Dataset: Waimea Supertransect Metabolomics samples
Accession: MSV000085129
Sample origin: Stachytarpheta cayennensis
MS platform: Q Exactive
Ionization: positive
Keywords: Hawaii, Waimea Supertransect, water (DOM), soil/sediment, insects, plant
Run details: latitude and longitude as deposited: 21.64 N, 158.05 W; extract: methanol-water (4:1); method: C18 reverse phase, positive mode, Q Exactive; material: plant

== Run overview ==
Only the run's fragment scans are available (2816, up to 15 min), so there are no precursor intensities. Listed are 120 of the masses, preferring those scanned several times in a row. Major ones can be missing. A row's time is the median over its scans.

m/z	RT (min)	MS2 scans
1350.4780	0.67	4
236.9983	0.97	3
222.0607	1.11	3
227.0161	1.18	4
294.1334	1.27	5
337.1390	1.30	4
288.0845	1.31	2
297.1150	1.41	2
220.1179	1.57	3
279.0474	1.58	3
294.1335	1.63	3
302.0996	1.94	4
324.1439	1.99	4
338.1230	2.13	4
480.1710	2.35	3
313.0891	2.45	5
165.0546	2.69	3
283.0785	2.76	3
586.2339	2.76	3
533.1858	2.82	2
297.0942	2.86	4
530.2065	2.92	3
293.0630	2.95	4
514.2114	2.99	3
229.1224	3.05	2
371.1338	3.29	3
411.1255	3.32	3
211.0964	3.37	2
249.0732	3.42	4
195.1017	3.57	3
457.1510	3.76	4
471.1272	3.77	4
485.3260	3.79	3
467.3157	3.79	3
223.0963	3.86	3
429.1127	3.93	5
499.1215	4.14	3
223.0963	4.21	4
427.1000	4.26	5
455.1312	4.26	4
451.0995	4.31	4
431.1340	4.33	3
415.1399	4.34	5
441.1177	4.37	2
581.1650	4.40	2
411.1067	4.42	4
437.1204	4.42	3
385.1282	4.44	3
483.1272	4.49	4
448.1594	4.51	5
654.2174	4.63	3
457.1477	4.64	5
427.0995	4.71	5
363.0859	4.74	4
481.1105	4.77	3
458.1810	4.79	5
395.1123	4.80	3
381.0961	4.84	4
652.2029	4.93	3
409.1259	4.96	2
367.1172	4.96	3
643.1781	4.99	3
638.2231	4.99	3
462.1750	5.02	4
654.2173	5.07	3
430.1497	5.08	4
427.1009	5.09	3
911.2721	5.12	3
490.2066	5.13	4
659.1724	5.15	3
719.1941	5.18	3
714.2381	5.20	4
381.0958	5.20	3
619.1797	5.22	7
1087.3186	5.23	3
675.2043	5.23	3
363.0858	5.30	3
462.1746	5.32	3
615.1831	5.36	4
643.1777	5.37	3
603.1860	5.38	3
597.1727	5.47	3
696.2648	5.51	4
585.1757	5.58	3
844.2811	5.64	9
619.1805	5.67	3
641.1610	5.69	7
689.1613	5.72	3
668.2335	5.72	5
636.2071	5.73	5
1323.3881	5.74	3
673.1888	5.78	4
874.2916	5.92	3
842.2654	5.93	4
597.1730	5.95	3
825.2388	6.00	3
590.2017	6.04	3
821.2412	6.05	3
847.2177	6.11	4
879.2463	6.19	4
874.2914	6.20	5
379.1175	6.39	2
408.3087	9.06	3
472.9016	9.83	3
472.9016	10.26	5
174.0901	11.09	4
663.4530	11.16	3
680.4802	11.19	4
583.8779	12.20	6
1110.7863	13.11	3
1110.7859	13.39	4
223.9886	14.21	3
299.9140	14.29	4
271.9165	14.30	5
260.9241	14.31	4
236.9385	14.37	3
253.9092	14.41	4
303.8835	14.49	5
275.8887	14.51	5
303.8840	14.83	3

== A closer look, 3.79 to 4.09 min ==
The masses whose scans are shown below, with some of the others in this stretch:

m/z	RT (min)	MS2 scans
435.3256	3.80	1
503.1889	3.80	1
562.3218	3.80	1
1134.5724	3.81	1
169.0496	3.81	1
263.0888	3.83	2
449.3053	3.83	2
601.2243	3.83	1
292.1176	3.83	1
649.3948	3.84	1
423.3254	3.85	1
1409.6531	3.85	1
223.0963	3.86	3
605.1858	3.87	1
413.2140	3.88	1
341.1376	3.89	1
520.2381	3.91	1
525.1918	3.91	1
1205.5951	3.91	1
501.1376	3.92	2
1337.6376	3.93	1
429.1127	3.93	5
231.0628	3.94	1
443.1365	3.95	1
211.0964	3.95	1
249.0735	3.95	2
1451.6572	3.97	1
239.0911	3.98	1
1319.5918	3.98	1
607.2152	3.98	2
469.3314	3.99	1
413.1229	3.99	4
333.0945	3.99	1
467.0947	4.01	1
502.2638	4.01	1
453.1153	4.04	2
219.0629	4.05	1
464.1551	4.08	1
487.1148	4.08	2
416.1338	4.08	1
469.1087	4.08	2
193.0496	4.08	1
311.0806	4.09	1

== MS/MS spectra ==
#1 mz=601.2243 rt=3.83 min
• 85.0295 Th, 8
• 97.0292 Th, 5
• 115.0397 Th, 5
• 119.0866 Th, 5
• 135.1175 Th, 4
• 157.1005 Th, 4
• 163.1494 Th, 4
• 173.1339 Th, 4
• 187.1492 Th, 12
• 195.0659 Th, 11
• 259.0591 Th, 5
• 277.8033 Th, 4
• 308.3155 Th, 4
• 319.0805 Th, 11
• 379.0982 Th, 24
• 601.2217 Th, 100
By mass alone: 135.1175 C10H15+, 115.0397 C5H7O3+, 97.0292 C5H5O2+.

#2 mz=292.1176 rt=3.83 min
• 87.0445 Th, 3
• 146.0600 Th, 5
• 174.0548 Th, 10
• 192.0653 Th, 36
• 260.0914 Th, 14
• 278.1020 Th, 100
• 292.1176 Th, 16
C15H18NO5+; most likely C15H17NO5 as [M+H]+. No structure assigned.

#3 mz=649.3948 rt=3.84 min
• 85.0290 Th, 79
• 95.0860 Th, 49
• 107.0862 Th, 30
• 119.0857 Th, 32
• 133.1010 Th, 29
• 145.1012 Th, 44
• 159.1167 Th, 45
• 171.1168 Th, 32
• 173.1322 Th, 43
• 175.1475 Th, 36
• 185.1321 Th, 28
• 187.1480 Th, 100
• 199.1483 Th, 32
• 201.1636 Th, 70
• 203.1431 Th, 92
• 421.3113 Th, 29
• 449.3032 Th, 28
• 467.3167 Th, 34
C36H57O10+; most likely C36H56O10 as [M+H]+. No structure assigned.
Annotated peaks:
- m/z 467.3167 C30H43O4+
- m/z 421.3113 C29H41O2+
- m/z 203.1431 C14H19O+
- m/z 201.1636 C15H21+
- m/z 199.1483 C15H19+
- m/z 187.1480 C14H19+
- m/z 185.1321 C14H17+
- m/z 173.1322 C13H17+
- m/z 171.1168 C13H15+
- m/z 159.1167 C12H15+
- m/z 145.1012 C11H13+
- m/z 133.1010 C10H13+
- m/z 119.0857 C9H11+
- m/z 107.0862 C8H11+
- m/z 95.0860 C7H11+
- m/z 85.0290 C4H5O2+

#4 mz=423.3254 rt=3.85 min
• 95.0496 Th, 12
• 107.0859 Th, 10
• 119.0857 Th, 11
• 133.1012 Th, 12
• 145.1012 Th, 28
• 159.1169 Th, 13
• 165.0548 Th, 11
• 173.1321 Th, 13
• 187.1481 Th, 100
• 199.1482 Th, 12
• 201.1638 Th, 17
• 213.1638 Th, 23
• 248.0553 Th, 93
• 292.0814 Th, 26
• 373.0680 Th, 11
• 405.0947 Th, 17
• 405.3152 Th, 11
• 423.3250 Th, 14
Composition C29H43O2+; not identified further.
Annotated peaks:
- m/z 423.3250 C29H43O2+ precursor
- m/z 405.3152 C29H41O+
- m/z 213.1638 C16H21+
- m/z 201.1638 C15H21+
- m/z 199.1482 C15H19+
- m/z 187.1481 C14H19+
- m/z 173.1321 C13H17+
- m/z 159.1169 C12H15+
- m/z 145.1012 C11H13+
- m/z 133.1012 C10H13+
- m/z 119.0857 C9H11+
- m/z 107.0859 C8H11+
- m/z 95.0496 C6H7O+

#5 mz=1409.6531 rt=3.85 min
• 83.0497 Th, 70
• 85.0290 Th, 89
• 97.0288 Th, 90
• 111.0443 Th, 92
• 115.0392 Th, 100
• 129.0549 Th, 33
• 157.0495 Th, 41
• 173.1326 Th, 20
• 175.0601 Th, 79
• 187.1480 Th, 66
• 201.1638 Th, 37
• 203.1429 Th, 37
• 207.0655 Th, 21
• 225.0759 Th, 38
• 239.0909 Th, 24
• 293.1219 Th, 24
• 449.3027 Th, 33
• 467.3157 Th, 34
By mass alone: 173.1326 C13H17+, 129.0549 C6H9O3+, 115.0392 C5H7O3+, 111.0443 C6H7O2+, 97.0288 C5H5O2+, 85.0290 C4H5O2+, 83.0497 C5H7O+.

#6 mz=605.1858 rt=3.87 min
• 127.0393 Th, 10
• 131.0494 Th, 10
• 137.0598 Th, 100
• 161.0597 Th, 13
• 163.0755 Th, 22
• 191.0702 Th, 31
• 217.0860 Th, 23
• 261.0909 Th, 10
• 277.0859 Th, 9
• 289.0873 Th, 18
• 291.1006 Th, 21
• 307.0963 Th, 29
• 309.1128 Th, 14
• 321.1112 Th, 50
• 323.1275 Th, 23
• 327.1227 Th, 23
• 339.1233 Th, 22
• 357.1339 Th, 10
C29H33O14+; most likely C29H32O14 as [M+H]+. No structure assigned.
Annotated peaks:
- m/z 357.1339 C20H21O6+
- m/z 339.1233 C20H19O5+
- m/z 327.1227 C19H19O5+
- m/z 309.1128 C19H17O4+
- m/z 307.0963 C19H15O4+
- m/z 289.0873 C19H13O3+
- m/z 277.0859 C18H13O3+
- m/z 261.0909 C18H13O2+
- m/z 217.0860 C13H13O3+
- m/z 191.0702 C11H11O3+
- m/z 163.0755 C10H11O2+
- m/z 161.0597 C10H9O2+
- m/z 137.0598 C8H9O2+
- m/z 131.0494 C9H7O+
- m/z 127.0393 C6H7O3+

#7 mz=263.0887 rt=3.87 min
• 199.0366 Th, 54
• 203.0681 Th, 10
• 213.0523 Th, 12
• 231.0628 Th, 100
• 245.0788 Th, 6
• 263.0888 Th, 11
C12H16NaO5+; most likely C12H16O5 as [M+Na]+. No structure assigned. A better scan would help confirm this.
Annotated peaks:
- m/z 263.0888 C12H16NaO5+ precursor
- m/z 245.0788 C12H14NaO4+
- m/z 231.0628 C11H12NaO4+
- m/z 203.0681 C10H12NaO3+

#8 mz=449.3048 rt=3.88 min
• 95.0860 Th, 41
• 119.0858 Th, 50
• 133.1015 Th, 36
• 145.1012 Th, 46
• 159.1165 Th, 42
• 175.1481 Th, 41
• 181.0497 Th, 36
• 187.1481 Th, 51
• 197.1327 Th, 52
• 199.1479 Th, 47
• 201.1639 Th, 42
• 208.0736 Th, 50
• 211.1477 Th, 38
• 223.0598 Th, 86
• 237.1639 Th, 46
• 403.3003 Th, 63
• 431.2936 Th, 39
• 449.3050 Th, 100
Composition C30H41O3+; not identified further.
Annotated peaks:
- m/z 449.3050 C30H41O3+ precursor
- m/z 403.3003 C29H39O+
- m/z 237.1639 C18H21+
- m/z 211.1477 C16H19+
- m/z 201.1639 C15H21+
- m/z 199.1479 C15H19+
- m/z 197.1327 C15H17+
- m/z 187.1481 C14H19+
- m/z 175.1481 C13H19+
- m/z 159.1165 C12H15+
- m/z 145.1012 C11H13+
- m/z 133.1015 C10H13+
- m/z 119.0858 C9H11+
- m/z 95.0860 C7H11+

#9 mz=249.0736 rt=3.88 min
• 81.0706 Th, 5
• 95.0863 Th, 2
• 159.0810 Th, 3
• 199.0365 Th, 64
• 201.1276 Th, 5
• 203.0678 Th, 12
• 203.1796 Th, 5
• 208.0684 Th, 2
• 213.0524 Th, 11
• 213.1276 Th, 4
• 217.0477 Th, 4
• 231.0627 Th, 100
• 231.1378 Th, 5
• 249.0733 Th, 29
[M+Na]+ of C11H14O5; best candidate, uncertain: Genipin, COC(=O)C1=COC(O)C2C(CO)=CCC12.
Annotated peaks:
- m/z 249.0733 C11H14NaO5+ precursor
- m/z 231.0627 C11H12NaO4+
- m/z 217.0477 C10H10NaO4+
- m/z 203.0678 C10H12NaO3+
- m/z 81.0706 C6H9+
Chance of each structure for C11H14O5 [M+Na]+:
- Genipin, COC(=O)C1=COC(O)C2C(CO)=CCC12 0.57
- COC(=O)C1=C2CCC(C)=C2C(O)OC1O 0.07
- other 0.36

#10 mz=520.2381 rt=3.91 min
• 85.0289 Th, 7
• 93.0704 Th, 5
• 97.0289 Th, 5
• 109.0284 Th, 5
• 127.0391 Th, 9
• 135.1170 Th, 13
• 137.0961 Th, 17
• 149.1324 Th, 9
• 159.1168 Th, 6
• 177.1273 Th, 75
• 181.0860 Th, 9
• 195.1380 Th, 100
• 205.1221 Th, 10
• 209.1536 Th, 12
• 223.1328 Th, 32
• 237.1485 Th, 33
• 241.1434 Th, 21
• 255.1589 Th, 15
C23H38NO12+; most likely C23H34O12 as [M+NH4]+. No structure assigned.
Annotated peaks:
- m/z 255.1589 C14H23O4+
- m/z 241.1434 C13H21O4+
- m/z 237.1485 C14H21O3+
- m/z 223.1328 C13H19O3+
- m/z 209.1536 C13H21O2+
- m/z 205.1221 C13H17O2+
- m/z 195.1380 C12H19O2+
- m/z 181.0860 C10H13O3+
- m/z 177.1273 C12H17O+
- m/z 159.1168 C12H15+
- m/z 149.1324 C11H17+
- m/z 137.0961 C9H13O+
- m/z 135.1170 C10H15+
- m/z 127.0391 C6H7O3+
- m/z 109.0284 C6H5O2+
- m/z 97.0289 C5H5O2+
- m/z 93.0704 C7H9+
- m/z 85.0289 C4H5O2+

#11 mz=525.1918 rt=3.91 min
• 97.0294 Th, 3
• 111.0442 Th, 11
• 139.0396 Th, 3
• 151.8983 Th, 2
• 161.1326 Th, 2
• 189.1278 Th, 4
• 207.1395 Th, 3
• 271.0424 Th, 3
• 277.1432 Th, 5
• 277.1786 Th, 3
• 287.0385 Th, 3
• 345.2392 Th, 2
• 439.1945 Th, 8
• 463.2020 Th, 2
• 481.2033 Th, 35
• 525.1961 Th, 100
Appears at about the same time as scan 10, and the two masses fit one molecule, C23H34O12, as [M+NH4]+ there and [M+Na]+ here. The ion is then C23H34NaO12+.

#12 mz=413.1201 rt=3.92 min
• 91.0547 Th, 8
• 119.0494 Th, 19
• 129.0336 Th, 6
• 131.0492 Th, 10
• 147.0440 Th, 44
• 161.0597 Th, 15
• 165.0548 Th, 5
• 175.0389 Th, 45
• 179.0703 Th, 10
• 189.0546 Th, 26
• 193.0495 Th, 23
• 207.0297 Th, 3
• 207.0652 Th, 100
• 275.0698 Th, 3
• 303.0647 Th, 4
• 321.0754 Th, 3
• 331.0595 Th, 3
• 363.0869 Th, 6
Possibly a dimer of the ion at 207.0652. Candidate ion formulas, none certain: C20H22NaO8+, score 0.38. By mass alone: 91.0547 C7H7+.

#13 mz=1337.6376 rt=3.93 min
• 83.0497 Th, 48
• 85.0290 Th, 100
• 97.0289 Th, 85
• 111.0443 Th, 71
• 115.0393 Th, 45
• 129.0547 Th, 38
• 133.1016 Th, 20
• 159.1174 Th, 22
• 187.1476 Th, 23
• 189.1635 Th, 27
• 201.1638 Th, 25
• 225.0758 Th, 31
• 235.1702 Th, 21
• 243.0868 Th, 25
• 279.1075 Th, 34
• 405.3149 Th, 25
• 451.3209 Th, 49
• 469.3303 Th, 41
Composition C63H101O30+; not identified further.
Annotated peaks:
- m/z 451.3209 C30H43O3+
- m/z 405.3149 C29H41O+
- m/z 279.1075 C11H19O8+
- m/z 243.0868 C11H15O6+
- m/z 235.1702 C15H23O2+
- m/z 225.0758 C11H13O5+
- m/z 201.1638 C15H21+
- m/z 189.1635 C14H21+
- m/z 159.1174 C12H15+
- m/z 133.1016 C10H13+
- m/z 129.0547 C6H9O3+
- m/z 115.0393 C5H7O3+
- m/z 111.0443 C6H7O2+
- m/z 97.0289 C5H5O2+
- m/z 85.0290 C4H5O2+
- m/z 83.0497 C5H7O+

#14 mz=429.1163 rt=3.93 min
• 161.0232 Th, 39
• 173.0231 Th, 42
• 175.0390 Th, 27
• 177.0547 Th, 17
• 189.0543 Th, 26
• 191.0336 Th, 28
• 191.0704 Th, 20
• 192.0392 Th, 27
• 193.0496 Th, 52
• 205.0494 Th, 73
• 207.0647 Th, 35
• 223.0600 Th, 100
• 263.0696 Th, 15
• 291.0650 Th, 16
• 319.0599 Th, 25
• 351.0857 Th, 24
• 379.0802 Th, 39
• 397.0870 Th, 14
Reads as metal adduct ion.

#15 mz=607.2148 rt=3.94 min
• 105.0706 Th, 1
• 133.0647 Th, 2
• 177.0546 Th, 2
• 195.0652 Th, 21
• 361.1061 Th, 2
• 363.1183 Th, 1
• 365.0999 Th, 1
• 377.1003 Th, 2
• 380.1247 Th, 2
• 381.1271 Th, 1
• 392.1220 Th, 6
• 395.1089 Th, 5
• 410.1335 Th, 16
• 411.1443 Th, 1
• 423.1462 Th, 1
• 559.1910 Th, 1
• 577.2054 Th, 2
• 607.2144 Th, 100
C31H36NaO11+; most likely C31H36O11 as [M+Na]+. No structure assigned.
Annotated peaks:
- m/z 607.2144 C31H36NaO11+ precursor
- m/z 577.2054 C30H34NaO10+
- m/z 423.1462 C24H23O7+
- m/z 411.1443 C23H23O7+
- m/z 410.1335 C21H23NaO7+•
- m/z 380.1247 C20H21NaO6+•
- m/z 377.1003 C20H18NaO6+
- m/z 365.0999 C19H18NaO6+
- m/z 361.1061 C20H18NaO5+
- m/z 195.0652 C10H11O4+
- m/z 177.0546 C10H9O3+
- m/z 133.0647 C9H9O+
- m/z 105.0706 C8H9+
Chance of each structure for C31H36O11 [M+Na]+:
- buddlenol B, COc1cc(C(O)C(CO)Oc2c(OC)cc(C3Oc4c(OC)cc(C=CCO)cc4C3CO)cc2OC)ccc1O 0.29
- Hedyotol C, COc1cc(C(O)C(CO)Oc2c(OC)cc(C3OCC4C(c5ccc(O)c(OC)c5)OCC34)cc2OC)ccc1O 0.09
- other 0.62

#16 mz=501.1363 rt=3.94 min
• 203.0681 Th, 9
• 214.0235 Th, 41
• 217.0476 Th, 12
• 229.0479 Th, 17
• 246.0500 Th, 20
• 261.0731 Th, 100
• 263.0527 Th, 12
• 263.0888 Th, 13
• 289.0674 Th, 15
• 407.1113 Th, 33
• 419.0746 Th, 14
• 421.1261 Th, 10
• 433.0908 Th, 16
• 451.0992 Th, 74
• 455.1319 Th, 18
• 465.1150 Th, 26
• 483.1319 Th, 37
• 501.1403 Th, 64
Mass differences fit CH2O2 to 455.1319.

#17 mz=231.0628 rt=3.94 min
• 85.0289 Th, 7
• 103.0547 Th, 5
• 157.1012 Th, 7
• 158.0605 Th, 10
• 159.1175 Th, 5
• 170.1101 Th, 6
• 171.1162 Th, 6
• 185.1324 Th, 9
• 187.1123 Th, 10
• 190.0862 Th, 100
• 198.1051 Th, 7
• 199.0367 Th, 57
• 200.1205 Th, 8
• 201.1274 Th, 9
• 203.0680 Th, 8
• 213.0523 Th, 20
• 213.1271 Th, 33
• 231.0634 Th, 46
Tentative composition C11H12NaO4+. A better scan would help confirm this.

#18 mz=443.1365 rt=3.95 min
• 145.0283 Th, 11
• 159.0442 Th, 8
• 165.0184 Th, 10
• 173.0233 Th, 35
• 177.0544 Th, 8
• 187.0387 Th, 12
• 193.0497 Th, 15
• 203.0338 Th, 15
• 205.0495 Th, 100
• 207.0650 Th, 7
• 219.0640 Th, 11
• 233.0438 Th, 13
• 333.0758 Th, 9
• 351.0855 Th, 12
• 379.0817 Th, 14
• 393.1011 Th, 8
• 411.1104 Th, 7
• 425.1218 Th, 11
Reads as metal adduct ion.

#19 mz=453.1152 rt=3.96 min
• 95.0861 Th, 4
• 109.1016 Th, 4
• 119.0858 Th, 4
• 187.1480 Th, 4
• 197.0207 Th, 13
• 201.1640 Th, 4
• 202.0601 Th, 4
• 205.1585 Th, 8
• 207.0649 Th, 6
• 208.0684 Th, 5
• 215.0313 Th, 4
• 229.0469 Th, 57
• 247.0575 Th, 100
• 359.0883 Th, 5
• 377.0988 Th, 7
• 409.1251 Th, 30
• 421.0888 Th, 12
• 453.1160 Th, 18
C22H22NaO9+; most likely C22H22O9 as [M+Na]+. No structure assigned.
Annotated peaks:
- m/z 453.1160 C22H22NaO9+ precursor
- m/z 247.0575 C11H12NaO5+
- m/z 229.0469 C11H10NaO4+
- m/z 215.0313 C10H8NaO4+
- m/z 207.0649 C11H11O4+
- m/z 197.0207 C10H6NaO3+
- m/z 187.1480 C14H19+
- m/z 109.1016 C8H13+

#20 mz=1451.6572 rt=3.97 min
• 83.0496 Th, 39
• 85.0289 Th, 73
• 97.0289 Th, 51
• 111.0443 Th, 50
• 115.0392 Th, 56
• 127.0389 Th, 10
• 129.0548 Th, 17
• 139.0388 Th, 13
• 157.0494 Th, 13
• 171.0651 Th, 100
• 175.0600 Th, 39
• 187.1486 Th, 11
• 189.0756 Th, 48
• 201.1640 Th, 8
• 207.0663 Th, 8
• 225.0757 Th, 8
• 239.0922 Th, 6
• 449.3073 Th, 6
By mass alone: 129.0548 C6H9O3+, 127.0389 C6H7O3+, 115.0392 C5H7O3+, 111.0443 C6H7O2+, 97.0289 C5H5O2+, 85.0289 C4H5O2+, 83.0496 C5H7O+.

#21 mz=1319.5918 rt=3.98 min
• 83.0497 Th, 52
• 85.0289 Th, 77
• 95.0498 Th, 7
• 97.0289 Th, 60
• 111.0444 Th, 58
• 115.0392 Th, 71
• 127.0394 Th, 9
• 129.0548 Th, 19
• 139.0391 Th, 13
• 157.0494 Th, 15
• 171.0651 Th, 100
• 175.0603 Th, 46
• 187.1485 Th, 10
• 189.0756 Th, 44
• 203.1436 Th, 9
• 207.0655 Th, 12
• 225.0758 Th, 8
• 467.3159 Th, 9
Tentative composition C60H96NaO30+. This ion alone may not settle the call.
Annotated peaks:
- m/z 225.0758 C11H13O5+
- m/z 207.0655 C11H11O4+
- m/z 203.1436 C14H19O+
- m/z 189.0756 C8H13O5+
- m/z 187.1485 C14H19+
- m/z 175.0603 C7H11O5+
- m/z 171.0651 C8H11O4+
- m/z 157.0494 C7H9O4+
- m/z 139.0391 C7H7O3+
- m/z 129.0548 C6H9O3+
- m/z 127.0394 C6H7O3+
- m/z 115.0392 C5H7O3+
- m/z 111.0444 C6H7O2+
- m/z 97.0289 C5H5O2+
- m/z 95.0498 C6H7O+
- m/z 85.0289 C4H5O2+
- m/z 83.0497 C5H7O+

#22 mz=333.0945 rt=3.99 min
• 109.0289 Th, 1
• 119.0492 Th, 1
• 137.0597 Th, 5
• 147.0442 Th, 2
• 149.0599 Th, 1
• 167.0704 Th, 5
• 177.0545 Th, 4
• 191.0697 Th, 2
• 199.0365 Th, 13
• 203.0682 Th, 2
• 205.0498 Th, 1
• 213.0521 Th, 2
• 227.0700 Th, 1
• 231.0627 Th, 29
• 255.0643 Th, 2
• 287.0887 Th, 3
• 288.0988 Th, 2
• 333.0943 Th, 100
C15H18NaO7+; most likely C15H18O7 as [M+Na]+. No structure assigned.
Annotated peaks:
- m/z 333.0943 C15H18NaO7+ precursor
- m/z 255.0643 C13H12NaO4+
- m/z 231.0627 C11H12NaO4+
- m/z 227.0700 C14H11O3+
- m/z 213.0521 C11H10NaO3+
- m/z 205.0498 C11H9O4+
- m/z 203.0682 C10H12NaO3+
- m/z 199.0365 C10H8NaO3+
- m/z 177.0545 C10H9O3+
- m/z 167.0704 C9H11O3+
- m/z 149.0599 C9H9O2+
- m/z 147.0442 C9H7O2+
- m/z 137.0597 C8H9O2+
- m/z 119.0492 C8H7O+
- m/z 109.0289 C6H5O2+

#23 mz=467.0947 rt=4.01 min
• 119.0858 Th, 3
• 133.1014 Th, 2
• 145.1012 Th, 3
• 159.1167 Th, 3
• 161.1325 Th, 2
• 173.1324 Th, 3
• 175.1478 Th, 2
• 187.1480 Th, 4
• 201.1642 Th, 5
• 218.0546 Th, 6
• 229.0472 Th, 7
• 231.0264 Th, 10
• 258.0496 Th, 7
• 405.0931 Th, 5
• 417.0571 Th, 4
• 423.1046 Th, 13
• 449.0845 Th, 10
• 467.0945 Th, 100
C22H20NaO10+; most likely C22H20O10 as [M+Na]+. No structure assigned.
Annotated peaks:
- m/z 467.0945 C22H20NaO10+ precursor
- m/z 449.0845 C22H18NaO9+
- m/z 258.0496 C12H11NaO5+•
- m/z 231.0264 C10H8NaO5+
- m/z 229.0472 C11H10NaO4+
- m/z 218.0546 C10H11NaO4+•
- m/z 159.1167 C12H15+
- m/z 145.1012 C11H13+
- m/z 133.1014 C10H13+
- m/z 119.0858 C9H11+
Chance of each structure for C22H20O10 [M+Na]+:
- Enterocin, COc1cc(C2C3(O)C(O)C4CC2(O)C(O)(C(=O)O4)C3C(=O)c2ccccc2)oc(=O)c1 0.08
- JBIR-85, COc1cc(O)c2c(c1O)C(=O)C13CC4C(CC1C(C)=O)OC(=O)C4(OC)C(O)=C3C2=O 0.04
- other 0.88

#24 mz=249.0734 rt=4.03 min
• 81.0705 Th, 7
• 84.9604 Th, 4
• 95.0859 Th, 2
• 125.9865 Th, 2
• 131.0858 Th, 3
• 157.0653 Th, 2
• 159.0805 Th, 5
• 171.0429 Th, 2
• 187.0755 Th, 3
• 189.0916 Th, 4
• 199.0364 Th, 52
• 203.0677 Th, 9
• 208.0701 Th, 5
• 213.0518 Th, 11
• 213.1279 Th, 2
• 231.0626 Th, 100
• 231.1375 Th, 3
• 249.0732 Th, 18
[M+Na]+ of C11H14O5; best candidate, uncertain: Genipin, COC(=O)C1=COC(O)C2C(CO)=CCC12. Likely class: Prenol lipids.
Annotated peaks:
- m/z 249.0732 C11H14NaO5+ precursor
- m/z 231.0626 C11H12NaO4+
- m/z 203.0677 C10H12NaO3+
- m/z 81.0705 C6H9+
Chance of each structure for C11H14O5 [M+Na]+:
- Genipin, COC(=O)C1=COC(O)C2C(CO)=CCC12 0.57
- COC(=O)C1=C2CCC(C)=C2C(O)OC1O 0.07
- other 0.36

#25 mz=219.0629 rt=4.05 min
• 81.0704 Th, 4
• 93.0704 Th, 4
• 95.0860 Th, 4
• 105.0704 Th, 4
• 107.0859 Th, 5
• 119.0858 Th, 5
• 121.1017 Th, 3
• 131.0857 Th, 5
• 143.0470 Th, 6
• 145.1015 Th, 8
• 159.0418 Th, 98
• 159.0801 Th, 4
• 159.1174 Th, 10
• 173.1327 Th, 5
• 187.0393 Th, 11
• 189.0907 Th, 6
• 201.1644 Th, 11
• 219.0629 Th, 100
C10H12NaO4+; most likely C10H12O4 as [M+Na]+. No structure assigned.
Annotated peaks:
- m/z 219.0629 C10H12NaO4+ precursor
- m/z 159.0418 C8H8NaO2+
- m/z 143.0470 C8H8NaO+
- m/z 107.0859 C8H11+
- m/z 93.0704 C7H9+

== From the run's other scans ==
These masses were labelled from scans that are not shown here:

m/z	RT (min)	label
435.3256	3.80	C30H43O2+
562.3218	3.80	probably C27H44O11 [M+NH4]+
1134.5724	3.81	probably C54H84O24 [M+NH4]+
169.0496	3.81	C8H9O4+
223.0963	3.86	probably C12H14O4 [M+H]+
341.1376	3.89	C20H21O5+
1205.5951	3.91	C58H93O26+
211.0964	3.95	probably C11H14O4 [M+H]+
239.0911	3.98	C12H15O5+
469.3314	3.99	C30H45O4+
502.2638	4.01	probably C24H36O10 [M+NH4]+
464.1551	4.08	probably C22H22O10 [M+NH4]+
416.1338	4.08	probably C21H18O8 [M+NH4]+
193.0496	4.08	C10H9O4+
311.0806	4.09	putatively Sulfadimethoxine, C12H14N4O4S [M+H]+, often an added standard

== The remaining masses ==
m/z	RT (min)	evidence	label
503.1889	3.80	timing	probably [2M+Na]+ of the molecule that gives 263.0888 (C12H16O5)
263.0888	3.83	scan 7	probably C12H16O5 [M+Na]+
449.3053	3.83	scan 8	C30H41O3+
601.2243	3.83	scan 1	not assigned
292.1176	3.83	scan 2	probably C15H17NO5 [M+H]+
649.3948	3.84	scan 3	probably C36H56O10 [M+H]+
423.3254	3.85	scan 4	C29H43O2+
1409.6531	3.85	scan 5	not assigned
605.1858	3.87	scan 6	probably C29H32O14 [M+H]+
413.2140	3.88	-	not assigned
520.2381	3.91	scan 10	probably C23H34O12 [M+NH4]+
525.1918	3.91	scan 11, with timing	probably [M+Na]+ of the molecule that gives 520.2381 (C23H34O12)
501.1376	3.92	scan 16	not assigned
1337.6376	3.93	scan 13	C63H101O30+
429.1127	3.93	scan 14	probably a metal adduct ion
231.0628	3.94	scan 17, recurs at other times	tentatively C11H12NaO4+ (perhaps background, or a peak's tail)
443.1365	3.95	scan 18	probably a metal adduct ion
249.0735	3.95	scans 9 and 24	tentatively Genipin, C11H14O5 [M+Na]+
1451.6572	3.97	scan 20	not assigned
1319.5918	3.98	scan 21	tentatively C60H96NaO30+
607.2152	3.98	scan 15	probably C31H36O11 [M+Na]+
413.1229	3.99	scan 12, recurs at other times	not assigned (perhaps background, or a peak's tail)
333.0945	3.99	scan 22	probably C15H18O7 [M+Na]+
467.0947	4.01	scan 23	probably C22H20O10 [M+Na]+
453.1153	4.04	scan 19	probably C22H22O9 [M+Na]+
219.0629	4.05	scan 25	probably C10H12O4 [M+Na]+
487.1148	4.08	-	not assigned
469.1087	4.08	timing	probably [M+Na]+ of the molecule that gives 464.1551 (C22H22O10)

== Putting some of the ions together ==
- At 3.83 min, 2 masses probably come from one molecule, C12H16O5: 263.0888 [M+Na]+ and 503.1889 [2M+Na]+.
- At 3.91 min, 2 masses probably come from one molecule, C23H34O12: 520.2381 [M+NH4]+ and 525.1918 [M+Na]+.
- At 4.08 min, 2 masses probably come from one molecule, C22H22O10: 464.1551 [M+NH4]+ and 469.1087 [M+Na]+.